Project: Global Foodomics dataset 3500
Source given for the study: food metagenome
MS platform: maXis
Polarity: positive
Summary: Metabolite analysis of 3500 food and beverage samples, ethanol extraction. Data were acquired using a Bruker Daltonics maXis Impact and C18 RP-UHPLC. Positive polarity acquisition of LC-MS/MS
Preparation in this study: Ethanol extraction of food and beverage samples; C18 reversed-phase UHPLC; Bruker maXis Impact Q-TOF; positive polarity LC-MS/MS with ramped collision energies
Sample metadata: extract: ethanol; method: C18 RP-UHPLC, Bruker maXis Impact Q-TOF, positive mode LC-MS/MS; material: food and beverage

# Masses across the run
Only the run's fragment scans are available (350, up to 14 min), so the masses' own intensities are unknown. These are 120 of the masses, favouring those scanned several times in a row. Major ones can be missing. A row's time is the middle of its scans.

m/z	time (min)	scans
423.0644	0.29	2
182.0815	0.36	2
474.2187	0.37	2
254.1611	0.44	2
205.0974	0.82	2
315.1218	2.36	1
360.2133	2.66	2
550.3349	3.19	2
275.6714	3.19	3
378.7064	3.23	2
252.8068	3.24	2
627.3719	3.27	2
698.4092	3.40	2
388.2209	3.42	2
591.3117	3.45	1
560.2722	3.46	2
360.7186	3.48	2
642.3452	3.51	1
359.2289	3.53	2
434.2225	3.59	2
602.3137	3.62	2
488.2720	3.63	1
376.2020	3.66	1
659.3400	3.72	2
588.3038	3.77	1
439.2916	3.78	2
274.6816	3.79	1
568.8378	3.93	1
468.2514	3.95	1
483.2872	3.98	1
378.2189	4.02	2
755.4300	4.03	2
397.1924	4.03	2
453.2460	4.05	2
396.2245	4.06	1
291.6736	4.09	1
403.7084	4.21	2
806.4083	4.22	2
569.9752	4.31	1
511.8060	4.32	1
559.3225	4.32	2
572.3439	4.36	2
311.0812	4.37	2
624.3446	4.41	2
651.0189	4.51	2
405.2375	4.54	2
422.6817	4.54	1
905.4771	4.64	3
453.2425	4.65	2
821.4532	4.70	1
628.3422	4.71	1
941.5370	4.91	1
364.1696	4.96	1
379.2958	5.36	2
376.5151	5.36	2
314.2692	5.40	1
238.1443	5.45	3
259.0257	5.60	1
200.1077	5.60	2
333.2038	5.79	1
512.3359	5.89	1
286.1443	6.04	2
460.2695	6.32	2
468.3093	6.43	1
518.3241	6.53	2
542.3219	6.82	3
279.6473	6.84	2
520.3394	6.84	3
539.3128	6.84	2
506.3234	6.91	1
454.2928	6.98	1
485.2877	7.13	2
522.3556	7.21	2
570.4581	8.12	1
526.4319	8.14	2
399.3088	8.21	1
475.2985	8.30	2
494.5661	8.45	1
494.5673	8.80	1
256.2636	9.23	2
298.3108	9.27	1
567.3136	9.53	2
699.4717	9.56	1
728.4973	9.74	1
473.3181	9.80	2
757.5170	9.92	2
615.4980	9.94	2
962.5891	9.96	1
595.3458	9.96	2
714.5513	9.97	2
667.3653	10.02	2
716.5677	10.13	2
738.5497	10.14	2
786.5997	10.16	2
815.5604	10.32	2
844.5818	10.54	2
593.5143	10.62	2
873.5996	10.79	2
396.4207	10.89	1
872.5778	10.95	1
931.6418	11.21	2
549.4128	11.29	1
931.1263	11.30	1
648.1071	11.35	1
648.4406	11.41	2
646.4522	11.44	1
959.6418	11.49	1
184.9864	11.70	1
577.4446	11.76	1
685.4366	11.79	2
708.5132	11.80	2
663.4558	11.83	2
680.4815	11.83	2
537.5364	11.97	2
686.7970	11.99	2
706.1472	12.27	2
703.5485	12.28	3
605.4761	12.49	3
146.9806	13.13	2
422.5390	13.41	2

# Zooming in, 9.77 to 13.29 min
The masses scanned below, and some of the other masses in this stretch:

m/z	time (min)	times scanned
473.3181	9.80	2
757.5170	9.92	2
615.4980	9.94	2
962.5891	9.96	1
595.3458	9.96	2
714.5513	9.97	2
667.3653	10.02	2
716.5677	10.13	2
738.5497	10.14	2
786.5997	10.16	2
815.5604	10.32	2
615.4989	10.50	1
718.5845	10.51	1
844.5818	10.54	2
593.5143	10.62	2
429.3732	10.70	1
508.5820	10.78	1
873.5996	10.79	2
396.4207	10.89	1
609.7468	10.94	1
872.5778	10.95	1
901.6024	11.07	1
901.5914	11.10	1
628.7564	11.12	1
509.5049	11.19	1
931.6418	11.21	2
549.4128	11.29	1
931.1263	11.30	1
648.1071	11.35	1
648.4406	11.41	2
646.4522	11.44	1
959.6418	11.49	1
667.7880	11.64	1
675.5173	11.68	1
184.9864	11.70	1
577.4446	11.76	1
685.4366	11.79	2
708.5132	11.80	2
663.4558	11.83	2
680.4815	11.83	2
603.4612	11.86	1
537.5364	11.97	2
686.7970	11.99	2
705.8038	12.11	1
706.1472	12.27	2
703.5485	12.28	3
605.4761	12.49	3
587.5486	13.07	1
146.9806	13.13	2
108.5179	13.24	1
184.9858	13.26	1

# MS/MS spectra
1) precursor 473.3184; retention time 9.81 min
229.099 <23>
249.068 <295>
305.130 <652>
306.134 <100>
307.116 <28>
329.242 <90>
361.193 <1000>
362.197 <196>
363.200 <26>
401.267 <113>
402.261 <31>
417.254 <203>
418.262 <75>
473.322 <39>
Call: Likely formula C29H45O3P ([M+H]+, ion C29H46O3P+). (p = 0.94). Class: Benzene and substituted derivatives.
Chance of each structure for C29H45O3P [M+H]+: CC(C)(C)c1ccc(OP(C)(=O)Oc2ccc(C(C)(C)C)cc2C(C)(C)C)c(C(C)(C)C)c1 (0.25); bis(2,4-ditert-butylphenyl) methyl phosphite, COP(Oc1ccc(C(C)(C)C)cc1C(C)(C)C)Oc1ccc(C(C)(C)C)cc1C(C)(C)C (0.14); Cc1cc(C(C)(C)C)c(OP(O)Oc2ccc(C(C)(C)C)cc2C(C)(C)C)c(C(C)(C)C)c1 (0.11); something else (0.50)
Assigned peaks: m/z 249.068 C13H14O3P+; m/z 305.130 C17H22O3P+; m/z 361.193 C21H30O3P+; m/z 473.322 precursor

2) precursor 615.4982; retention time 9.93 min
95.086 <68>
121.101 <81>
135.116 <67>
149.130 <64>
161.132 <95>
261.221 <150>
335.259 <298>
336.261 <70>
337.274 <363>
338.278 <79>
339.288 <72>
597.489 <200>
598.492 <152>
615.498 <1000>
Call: Tentative composition C39H67O5+.
Assigned peaks: m/z 95.086 C7H11+; m/z 121.101 C9H13+; m/z 161.132 C12H17+; m/z 261.221 C18H29O+; m/z 335.259 C21H35O3+; m/z 337.274 C21H37O3+; m/z 597.489 C39H65O4+ (loss of H2O); m/z 615.498 precursor

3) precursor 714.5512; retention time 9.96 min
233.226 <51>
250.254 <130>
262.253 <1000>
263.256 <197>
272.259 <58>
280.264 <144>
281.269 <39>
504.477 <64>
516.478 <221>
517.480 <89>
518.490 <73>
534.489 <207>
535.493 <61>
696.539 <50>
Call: Tentatively the lipid HexCer 34:2;O3 (C40H75NO9, [M+H]+). (p = 0.53).
Assigned peaks: m/z 250.254 C17H32N+; m/z 262.253 C18H32N+; m/z 272.259 C16H34NO2+; m/z 280.264 C18H34NO+; m/z 504.477 C33H62NO2+; m/z 516.478 C34H62NO2+; m/z 534.489 C34H64NO3+

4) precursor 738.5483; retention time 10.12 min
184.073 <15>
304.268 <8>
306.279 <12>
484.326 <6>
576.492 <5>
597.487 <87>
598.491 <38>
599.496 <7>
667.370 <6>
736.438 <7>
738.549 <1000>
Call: Tentative composition C42H77NO7P+. A better scan would help confirm this. (p = 0.60).
Assigned peaks: m/z 306.279 C20H36NO+; m/z 738.549 precursor

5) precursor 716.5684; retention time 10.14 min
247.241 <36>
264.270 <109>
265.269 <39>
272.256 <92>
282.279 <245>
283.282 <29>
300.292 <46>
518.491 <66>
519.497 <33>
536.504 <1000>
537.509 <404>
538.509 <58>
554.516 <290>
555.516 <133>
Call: Likely formula C40H77NO9 ([M+H]+, ion C40H78NO9+). (p = 0.99).
Assigned peaks: m/z 264.270 C18H34N+; m/z 300.292 C18H38NO2+; m/z 536.504 C34H66NO3+; m/z 554.516 C34H68NO4+; m/z 555.516 C38H67O2+

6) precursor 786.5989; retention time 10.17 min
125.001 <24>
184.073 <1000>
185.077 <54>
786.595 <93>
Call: Composition C44H85NO8P+; not identified further. (p = 1.00). Class: Glycerophospholipids.
Assigned peaks: m/z 184.073 C5H15NO4P+; m/z 786.595 precursor

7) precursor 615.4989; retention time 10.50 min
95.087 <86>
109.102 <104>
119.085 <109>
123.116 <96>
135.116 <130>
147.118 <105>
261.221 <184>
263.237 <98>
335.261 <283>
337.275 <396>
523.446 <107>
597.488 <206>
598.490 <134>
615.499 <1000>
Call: Likely formula C39H66O5 ([M+H]+, ion C39H67O5+). (p = 0.88). Class: Glycerolipids. A better scan would help confirm this.
Assigned peaks: m/z 95.087 C7H11+; m/z 109.102 C8H13+; m/z 135.116 C10H15+; m/z 147.118 C11H15+; m/z 261.221 C18H29O+; m/z 263.237 C18H31O+; m/z 337.275 C21H37O3+; m/z 597.488 C39H65O4+ (loss of H2O); m/z 615.499 precursor

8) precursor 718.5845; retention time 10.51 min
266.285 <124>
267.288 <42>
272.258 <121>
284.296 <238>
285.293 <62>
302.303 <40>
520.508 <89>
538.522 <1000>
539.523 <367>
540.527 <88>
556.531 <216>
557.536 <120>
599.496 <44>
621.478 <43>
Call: Probably HexCer 34:0;O3, C40H79NO9, as [M+H]+. (p = 0.77).
Assigned peaks: m/z 266.285 C18H36N+; m/z 272.258 C16H34NO2+; m/z 284.296 C18H38NO+; m/z 520.508 C34H66NO2+; m/z 538.522 C34H68NO3+; m/z 556.531 C34H70NO4+

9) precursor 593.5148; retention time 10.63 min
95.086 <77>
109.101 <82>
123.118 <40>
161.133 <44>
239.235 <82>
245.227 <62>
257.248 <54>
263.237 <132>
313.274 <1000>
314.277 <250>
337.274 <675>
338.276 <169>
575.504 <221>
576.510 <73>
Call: Tentative composition C37H69O5+.
Assigned peaks: m/z 95.086 C7H11+; m/z 109.101 C8H13+; m/z 161.133 C12H17+; m/z 245.227 C18H29+; m/z 257.248 C16H33O2+; m/z 263.237 C18H31O+; m/z 313.274 C19H37O3+; m/z 337.274 C21H37O3+; m/z 575.504 C37H67O4+ (loss of H2O)

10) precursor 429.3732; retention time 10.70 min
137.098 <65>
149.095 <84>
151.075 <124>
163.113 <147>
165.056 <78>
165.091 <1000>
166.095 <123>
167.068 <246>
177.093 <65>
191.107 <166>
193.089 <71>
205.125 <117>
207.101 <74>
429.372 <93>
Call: Composition C29H49O2+; not identified further. A better scan would help confirm this. (p = 0.94).
Assigned peaks: m/z 151.075 C9H11O2+; m/z 165.091 C10H13O2+; m/z 191.107 C12H15O2+; m/z 429.372 precursor

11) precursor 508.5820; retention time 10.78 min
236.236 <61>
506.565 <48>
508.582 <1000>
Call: Composition C35H74N+; not identified further. A better scan would help confirm this.

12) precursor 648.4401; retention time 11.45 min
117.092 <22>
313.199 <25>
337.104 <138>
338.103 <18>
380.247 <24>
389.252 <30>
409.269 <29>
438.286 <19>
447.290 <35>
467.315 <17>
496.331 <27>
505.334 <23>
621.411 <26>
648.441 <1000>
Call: Tentative composition C39H63NNaO3S+. A better scan would help confirm this. (p = 0.62).
Assigned peaks: m/z 117.092 C6H13O2+; m/z 313.199 C21H29S+; m/z 389.252 C24H37O2S+; m/z 438.286 C28H40NOS+; m/z 648.441 precursor

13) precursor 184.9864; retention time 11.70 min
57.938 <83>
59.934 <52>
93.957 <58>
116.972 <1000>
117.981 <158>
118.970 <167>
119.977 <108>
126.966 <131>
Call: Reads as inorganic or metal-containing ion. (p = 0.80)

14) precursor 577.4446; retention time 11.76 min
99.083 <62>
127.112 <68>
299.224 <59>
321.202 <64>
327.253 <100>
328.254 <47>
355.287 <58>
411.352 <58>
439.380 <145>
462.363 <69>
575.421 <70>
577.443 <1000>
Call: Tentative composition C33H62NaO6+.
Assigned peaks: m/z 127.112 C8H15O+; m/z 299.224 C17H31O4+; m/z 355.287 C21H39O4+; m/z 439.380 C27H51O4+; m/z 577.443 precursor

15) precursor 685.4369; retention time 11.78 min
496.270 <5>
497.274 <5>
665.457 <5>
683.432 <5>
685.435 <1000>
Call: Tentative composition C42H63NaO4P+. Another ion of the same compound would help confirm this.

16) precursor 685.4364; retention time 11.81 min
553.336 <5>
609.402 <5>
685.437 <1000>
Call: Tentative composition C42H63NaO4P+. Another ion of the same compound would help confirm this.

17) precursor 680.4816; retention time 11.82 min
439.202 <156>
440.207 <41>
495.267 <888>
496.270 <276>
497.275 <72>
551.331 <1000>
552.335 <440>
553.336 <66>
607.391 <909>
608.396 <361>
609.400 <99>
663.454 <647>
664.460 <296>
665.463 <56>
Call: [M+NH4]+ of C42H63O4P, probably Tris(2,4-di-tert-butylphenyl)phosphate, CC(C)(C)c1ccc(OP(=O)(Oc2ccc(C(C)(C)C)cc2C(C)(C)C)Oc2ccc(C(C)(C)C)cc2C(C)(C)C)c(C(C)(C)C)c1. (p = 0.75). Class: Organic phosphoric acids and derivatives. A better scan would help confirm this.
Chance of each structure for C42H63O4P [M+NH4]+: Tris(2,4-di-tert-butylphenyl)phosphate, CC(C)(C)c1ccc(OP(=O)(Oc2ccc(C(C)(C)C)cc2C(C)(C)C)Oc2ccc(C(C)(C)C)cc2C(C)(C)C)c(C(C)(C)C)c1 (0.75); something else (0.25)
Assigned peaks: m/z 495.267 C30H40O4P+; m/z 551.331 C34H48O4P+; m/z 607.391 C38H56O4P+ (loss of C4H11N); m/z 663.454 C42H64O4P+ (loss of NH3)

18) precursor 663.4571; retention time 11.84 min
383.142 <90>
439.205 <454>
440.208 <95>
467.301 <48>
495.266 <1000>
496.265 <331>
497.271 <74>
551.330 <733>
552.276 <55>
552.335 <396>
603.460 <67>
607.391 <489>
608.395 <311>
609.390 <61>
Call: Comes out with scan 17, and the two masses fit one molecule, C42H63O4P, as [M+NH4]+ there and [M+H]+ here. [M+H]+, C42H63O4P, CC(C)(C)c1ccc(OP(=O)(Oc2ccc(C(C)(C)C)cc2C(C)(C)C)Oc2ccc(C(C)(C)C)cc2C(C)(C)C)c(C(C)(C)C)c1, Tris(2,4-di-tert-butylphenyl)phosphate [level 2] Regioisomers cannot be ruled out by MS2. Compound class: Organic acids and derivatives / Organic phosphoric acids and derivatives.
Assigned peaks: m/z 383.142 C22H24O4P+; m/z 439.205 C26H32O4P+; m/z 495.266 C30H40O4P+; m/z 551.330 C34H48O4P+; m/z 607.391 C38H56O4P+ (loss of C4H8)

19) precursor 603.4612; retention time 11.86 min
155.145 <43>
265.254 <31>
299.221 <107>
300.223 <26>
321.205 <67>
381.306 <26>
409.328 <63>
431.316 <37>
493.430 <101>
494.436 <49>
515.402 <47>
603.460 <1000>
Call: Composition C35H64NaO6+; not identified further. A better scan would help confirm this.

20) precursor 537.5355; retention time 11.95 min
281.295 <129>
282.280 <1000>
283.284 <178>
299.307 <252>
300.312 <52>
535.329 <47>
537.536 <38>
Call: [M+H]+ of C34H68N2O2; a weak lead is N-[2-(hexadecanoylamino)ethyl]hexadecanamide, CCCCCCCCCCCCCCCC(=O)NCCNC(=O)CCCCCCCCCCCCCCC or something close to it. (p = 0.68). Class: Fatty Acyls.
Assigned peaks: m/z 281.295 C18H37N2+; m/z 282.280 C18H36NO+; m/z 299.307 C18H39N2O+; m/z 537.536 precursor

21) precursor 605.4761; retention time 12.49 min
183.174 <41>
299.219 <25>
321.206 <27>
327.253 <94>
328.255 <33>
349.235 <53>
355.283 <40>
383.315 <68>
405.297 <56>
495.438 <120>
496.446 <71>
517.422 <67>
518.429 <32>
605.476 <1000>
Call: Tentative composition C35H66NaO6+.
Assigned peaks: m/z 183.174 C12H23O+; m/z 299.219 C15H32NaO4+; m/z 349.235 C19H34NaO4+; m/z 355.283 C19H40NaO4+; m/z 495.438 C29H60NaO4+; m/z 517.422 C31H58NaO4+ (loss of C4H8O2); m/z 605.476 precursor

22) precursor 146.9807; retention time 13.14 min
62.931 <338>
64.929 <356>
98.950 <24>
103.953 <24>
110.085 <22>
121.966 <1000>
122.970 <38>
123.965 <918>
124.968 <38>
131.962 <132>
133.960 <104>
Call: Reads as inorganic or metal-containing ion. (p = 0.80)

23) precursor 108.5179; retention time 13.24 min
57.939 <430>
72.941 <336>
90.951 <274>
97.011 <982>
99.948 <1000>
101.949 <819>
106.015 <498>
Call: Reads as inorganic or metal-containing ion. A better scan would help confirm this. (p = 0.77)

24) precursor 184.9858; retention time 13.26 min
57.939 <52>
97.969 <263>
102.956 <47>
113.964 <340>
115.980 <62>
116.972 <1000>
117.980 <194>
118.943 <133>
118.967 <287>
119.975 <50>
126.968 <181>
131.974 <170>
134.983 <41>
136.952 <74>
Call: Reads as inorganic or metal-containing ion. (p = 0.80)

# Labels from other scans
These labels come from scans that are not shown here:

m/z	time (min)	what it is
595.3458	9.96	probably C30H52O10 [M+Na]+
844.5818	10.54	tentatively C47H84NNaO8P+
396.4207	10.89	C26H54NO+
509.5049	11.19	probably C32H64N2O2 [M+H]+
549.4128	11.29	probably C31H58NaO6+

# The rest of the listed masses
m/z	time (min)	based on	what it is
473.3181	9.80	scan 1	probably C29H45O3P [M+H]+
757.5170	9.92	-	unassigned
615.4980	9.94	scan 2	tentatively C39H67O5+
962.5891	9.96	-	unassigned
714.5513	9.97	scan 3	tentatively HexCer 34:2;O3, C40H75NO9 [M+H]+
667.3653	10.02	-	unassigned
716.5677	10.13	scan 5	probably C40H77NO9 [M+H]+
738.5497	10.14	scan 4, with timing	tentatively C42H77NO7P+, though it may just be [M+Na]+ of the molecule that gives 716.5677 (C40H77NO9)
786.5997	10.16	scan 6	C44H85NO8P+
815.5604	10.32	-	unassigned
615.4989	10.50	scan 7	probably C39H66O5 [M+H]+
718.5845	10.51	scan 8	likely HexCer 34:0;O3, C40H79NO9 [M+H]+
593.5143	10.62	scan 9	tentatively C37H69O5+
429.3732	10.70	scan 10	probably C29H49O2+
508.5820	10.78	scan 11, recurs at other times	probably C35H74N+ (perhaps background, or a peak's tail)
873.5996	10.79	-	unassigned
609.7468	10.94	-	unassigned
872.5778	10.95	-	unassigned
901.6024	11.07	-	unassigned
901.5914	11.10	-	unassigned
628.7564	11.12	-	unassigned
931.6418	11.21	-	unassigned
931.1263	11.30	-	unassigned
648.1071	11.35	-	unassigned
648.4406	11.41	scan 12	tentatively C39H63NNaO3S+
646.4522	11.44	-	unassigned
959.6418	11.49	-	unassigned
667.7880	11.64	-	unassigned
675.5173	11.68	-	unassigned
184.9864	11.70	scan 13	probably an inorganic or metal-containing ion
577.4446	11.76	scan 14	tentatively C33H62NaO6+
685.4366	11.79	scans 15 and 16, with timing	probably [M+Na]+ of the molecule that gives 663.4558 (putatively Tris(2,4-di-tert-butylphenyl)phosphate), usually a lab contaminant
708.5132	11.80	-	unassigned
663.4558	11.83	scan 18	putatively Tris(2,4-di-tert-butylphenyl)phosphate, C42H63O4P [M+H]+, usually a lab contaminant
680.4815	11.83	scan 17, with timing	probably [M+NH4]+ of the molecule that gives 663.4558 (putatively Tris(2,4-di-tert-butylphenyl)phosphate), usually a lab contaminant
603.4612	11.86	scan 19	probably C35H64NaO6+
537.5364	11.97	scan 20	tentatively N-[2-(hexadecanoylamino)ethyl]hexadecanamide or an isomer, C34H68N2O2 [M+H]+, usually a lab contaminant
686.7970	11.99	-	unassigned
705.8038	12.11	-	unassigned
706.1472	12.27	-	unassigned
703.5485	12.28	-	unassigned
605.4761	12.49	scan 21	tentatively C35H66NaO6+
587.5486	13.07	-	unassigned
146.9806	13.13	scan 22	probably an inorganic or metal-containing ion
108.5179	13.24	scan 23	probably an inorganic or metal-containing ion
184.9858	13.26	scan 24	probably an inorganic or metal-containing ion

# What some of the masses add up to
- At 11.83 min, 3 masses probably come from one molecule, putatively Tris(2,4-di-tert-butylphenyl)phosphate (C42H63O4P), usually a lab contaminant: 663.4558 [M+H]+, 685.4366 [M+Na]+ and 680.4815 [M+NH4]+.